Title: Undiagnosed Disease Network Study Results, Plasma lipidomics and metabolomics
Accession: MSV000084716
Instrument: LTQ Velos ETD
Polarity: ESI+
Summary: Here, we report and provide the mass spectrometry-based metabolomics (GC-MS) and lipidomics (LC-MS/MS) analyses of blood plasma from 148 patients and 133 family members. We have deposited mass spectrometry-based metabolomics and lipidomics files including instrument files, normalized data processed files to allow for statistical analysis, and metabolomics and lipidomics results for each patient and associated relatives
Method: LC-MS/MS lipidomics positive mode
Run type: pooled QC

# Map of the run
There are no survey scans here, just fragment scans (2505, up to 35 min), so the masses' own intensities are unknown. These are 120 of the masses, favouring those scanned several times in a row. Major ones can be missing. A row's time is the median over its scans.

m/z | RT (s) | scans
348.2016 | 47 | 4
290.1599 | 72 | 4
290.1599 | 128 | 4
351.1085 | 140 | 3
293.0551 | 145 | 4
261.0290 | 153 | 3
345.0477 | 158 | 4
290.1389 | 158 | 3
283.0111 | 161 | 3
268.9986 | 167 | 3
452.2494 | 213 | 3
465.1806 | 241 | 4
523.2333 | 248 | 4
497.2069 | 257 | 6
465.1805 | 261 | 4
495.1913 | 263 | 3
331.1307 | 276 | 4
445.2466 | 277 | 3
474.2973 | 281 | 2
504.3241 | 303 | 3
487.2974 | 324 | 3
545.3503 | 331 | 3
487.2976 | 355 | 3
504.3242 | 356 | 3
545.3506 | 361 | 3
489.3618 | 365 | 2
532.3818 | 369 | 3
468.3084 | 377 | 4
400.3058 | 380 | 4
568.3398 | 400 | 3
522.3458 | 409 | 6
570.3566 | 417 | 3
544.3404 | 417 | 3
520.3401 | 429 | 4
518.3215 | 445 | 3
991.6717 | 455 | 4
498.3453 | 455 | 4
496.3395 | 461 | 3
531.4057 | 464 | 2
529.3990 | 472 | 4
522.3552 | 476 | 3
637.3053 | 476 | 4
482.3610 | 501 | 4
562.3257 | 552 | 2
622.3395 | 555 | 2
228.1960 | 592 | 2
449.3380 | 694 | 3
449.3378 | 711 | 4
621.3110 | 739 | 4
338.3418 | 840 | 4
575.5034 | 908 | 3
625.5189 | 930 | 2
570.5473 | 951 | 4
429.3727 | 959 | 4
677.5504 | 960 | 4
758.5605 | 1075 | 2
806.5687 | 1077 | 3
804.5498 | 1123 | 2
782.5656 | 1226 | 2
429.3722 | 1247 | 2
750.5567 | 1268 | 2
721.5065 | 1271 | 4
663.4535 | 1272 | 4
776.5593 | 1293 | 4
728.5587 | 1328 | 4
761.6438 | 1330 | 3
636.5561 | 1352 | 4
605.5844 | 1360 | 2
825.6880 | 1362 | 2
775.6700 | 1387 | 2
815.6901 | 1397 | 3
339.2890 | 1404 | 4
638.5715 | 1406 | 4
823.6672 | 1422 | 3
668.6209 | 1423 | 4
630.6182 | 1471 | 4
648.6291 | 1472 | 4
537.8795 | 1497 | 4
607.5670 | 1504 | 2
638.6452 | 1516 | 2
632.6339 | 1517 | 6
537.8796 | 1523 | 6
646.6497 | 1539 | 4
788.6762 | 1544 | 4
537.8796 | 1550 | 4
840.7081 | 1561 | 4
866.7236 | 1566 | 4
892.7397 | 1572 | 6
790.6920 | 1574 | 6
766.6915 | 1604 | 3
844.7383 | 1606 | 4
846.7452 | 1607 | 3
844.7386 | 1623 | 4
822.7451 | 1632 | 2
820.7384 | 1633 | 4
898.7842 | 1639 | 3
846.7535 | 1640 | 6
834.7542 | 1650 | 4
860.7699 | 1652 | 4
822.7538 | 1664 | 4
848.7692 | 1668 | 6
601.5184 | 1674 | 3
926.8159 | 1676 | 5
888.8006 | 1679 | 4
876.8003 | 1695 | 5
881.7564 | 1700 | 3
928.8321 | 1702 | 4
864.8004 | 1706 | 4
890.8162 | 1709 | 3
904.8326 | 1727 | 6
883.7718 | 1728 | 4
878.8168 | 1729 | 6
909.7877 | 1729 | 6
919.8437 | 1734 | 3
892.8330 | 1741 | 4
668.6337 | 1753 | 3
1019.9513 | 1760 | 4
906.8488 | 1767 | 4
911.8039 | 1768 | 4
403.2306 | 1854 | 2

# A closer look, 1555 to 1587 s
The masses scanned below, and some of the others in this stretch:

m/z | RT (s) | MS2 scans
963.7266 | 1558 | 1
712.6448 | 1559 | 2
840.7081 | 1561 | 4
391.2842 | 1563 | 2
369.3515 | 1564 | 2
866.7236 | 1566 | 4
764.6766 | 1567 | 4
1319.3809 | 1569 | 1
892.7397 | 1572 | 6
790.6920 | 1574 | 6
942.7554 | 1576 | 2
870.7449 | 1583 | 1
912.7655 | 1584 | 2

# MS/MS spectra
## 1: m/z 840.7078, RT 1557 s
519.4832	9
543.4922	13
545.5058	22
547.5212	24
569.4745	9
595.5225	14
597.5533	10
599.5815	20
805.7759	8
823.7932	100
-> Ion formula probably C53H94NO6+. A better scan would help confirm this. Much of the strong signal is not assigned to this ion.

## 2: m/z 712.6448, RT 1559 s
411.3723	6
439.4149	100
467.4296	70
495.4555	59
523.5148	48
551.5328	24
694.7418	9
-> Ion formula probably C43H86NO6+.

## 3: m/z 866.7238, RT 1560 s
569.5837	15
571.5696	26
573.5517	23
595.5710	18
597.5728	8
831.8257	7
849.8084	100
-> Ion formula probably C55H96NO6+. Much of the strong signal is not assigned to this ion.

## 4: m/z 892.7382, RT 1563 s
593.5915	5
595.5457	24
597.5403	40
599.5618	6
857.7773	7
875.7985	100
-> Ion formula probably C57H98NO6+. Much of the strong signal is not assigned to this ion.

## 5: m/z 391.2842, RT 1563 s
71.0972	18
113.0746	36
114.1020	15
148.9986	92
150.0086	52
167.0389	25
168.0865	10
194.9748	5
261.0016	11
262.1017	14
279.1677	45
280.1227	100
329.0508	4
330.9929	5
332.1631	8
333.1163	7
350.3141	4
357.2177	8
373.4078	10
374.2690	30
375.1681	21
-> Ion formula probably C24H39O4+. Much of the strong signal is not assigned to this ion.

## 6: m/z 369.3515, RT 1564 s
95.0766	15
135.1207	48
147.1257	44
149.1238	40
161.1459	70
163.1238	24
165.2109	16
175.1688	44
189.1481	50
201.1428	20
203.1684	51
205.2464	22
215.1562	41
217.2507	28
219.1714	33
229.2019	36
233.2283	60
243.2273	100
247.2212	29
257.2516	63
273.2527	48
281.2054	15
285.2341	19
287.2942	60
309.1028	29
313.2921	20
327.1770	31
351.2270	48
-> Ion formula C27H45+; adduct and structure open. A better scan would help confirm this. Much of the strong signal is not assigned to this ion.

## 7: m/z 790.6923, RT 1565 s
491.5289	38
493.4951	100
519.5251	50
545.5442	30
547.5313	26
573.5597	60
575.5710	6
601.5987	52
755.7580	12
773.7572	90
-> Ion formula C49H92NO6+; adduct and structure open. A better scan would help confirm this.

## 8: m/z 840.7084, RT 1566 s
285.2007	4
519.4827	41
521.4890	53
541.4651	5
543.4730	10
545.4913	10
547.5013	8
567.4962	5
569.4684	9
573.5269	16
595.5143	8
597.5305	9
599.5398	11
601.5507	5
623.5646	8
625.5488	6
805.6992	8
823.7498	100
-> Ion formula probably C53H94NO6+. A better scan would help confirm this.

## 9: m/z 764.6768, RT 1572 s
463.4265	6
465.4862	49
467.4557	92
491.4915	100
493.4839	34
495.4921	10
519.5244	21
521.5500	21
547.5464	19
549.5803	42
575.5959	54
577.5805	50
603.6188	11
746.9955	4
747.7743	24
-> Ion formula C47H90NO6+; adduct and structure open. A better scan would help confirm this.

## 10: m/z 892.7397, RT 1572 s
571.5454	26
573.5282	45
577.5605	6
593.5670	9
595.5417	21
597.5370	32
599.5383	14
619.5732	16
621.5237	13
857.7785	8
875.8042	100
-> Ion formula probably C57H98NO6+.

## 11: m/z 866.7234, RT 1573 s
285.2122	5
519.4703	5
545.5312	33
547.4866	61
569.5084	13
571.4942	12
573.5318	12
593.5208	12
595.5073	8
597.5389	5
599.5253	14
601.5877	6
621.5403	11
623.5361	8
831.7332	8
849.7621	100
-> Ion formula probably C55H96NO6+.

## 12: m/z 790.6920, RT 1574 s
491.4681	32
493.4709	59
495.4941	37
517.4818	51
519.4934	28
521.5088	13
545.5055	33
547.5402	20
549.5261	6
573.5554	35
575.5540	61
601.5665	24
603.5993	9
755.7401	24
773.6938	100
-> Ion formula probably C49H92NO6+. A better scan would help confirm this.

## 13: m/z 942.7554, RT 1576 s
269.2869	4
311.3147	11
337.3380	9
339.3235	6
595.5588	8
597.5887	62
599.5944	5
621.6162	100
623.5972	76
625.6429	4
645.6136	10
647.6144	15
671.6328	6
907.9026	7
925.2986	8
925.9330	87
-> Ion formula probably C61H100NO6+.
Peaks:
621.6162 C41H81O3+
623.5972 C40H79O4+
647.6144 C46H79O+
671.6328 C45H83O3+

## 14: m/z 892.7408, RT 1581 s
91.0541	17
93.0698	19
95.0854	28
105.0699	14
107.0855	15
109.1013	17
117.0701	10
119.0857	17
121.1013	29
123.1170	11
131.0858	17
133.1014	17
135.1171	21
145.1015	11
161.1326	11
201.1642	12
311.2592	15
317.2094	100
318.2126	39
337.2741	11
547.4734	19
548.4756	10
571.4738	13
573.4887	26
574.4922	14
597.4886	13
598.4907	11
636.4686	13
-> Ion formula C57H98NO6+; adduct and structure open. Confidence 0.91. Likely class: Glycerolipids.
Peaks:
91.0541 C7H7+
93.0698 C7H9+
95.0854 C7H11+
105.0699 C8H9+
107.0855 C8H11+
109.1013 C8H13+
117.0701 C9H9+
119.0857 C9H11+
121.1013 C9H13+
123.1170 C9H15+
131.0858 C10H11+
133.1014 C10H13+
135.1171 C10H15+
145.1015 C11H13+
161.1326 C12H17+
201.1642 C15H21+
311.2592 C19H35O3+
337.2741 C21H37O3+
547.4734 C35H63O4+
571.4738 C37H63O4+
573.4887 C37H65O4+
597.4886 C39H65O4+

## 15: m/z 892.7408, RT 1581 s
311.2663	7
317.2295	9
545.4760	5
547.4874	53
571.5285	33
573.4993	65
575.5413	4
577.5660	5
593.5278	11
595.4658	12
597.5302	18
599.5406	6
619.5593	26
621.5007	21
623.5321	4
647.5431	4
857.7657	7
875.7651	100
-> Ion formula probably C57H98NO6+.

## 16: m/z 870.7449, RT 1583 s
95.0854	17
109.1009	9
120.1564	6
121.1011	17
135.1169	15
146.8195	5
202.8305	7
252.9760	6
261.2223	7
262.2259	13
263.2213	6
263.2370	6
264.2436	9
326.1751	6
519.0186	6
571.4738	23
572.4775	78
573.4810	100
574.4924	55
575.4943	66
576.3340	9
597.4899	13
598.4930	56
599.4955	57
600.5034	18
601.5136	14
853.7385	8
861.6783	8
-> Ion formula probably C55H98NO6+. What was isolated is the M+2 isotope of that ion.

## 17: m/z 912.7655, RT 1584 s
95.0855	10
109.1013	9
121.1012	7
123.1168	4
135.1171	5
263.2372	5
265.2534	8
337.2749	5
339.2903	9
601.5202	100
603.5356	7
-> Ion formula probably C57H102NO7+.
Peaks:
95.0855 C7H11+
109.1013 C8H13+
121.1012 C9H13+
123.1168 C9H15+
135.1171 C10H15+
263.2372 C18H31O+
265.2534 C18H33O+
337.2749 C21H37O3+
339.2903 C21H39O3+
601.5202 C39H69O4+
603.5356 C39H71O4+

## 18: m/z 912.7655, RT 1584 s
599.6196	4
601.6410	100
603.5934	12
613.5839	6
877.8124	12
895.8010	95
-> Ion formula probably C57H102NO7+. A better scan would help confirm this.

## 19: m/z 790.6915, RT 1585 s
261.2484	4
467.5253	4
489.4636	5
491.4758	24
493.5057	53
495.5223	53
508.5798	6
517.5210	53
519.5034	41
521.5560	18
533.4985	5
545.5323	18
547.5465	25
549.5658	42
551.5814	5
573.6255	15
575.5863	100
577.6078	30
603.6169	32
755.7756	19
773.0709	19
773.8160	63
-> Ion formula C49H92NO6+; adduct and structure open. A better scan would help confirm this.

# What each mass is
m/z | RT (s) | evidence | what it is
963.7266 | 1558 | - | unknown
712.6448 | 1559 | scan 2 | tentatively C43H86NO6+
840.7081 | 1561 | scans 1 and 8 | tentatively C53H94NO6+ (the spectrum may be mixed)
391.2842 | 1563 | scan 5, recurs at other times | tentatively C24H39O4+ (the spectrum may be mixed) (perhaps background, or a peak's tail)
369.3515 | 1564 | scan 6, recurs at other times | probably C27H45+ (the spectrum may be mixed) (perhaps background, or a peak's tail)
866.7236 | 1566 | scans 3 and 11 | tentatively C55H96NO6+ (the spectrum may be mixed)
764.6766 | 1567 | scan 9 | probably C47H90NO6+
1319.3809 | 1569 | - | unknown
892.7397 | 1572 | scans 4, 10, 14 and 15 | tentatively C57H98NO6+ (the spectrum may be mixed)
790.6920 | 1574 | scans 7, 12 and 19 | probably C49H92NO6+
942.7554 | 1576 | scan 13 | tentatively C61H100NO6+
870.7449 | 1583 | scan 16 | perhaps an isotope peak of C55H98NO6+
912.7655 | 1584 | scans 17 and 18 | tentatively C57H102NO7+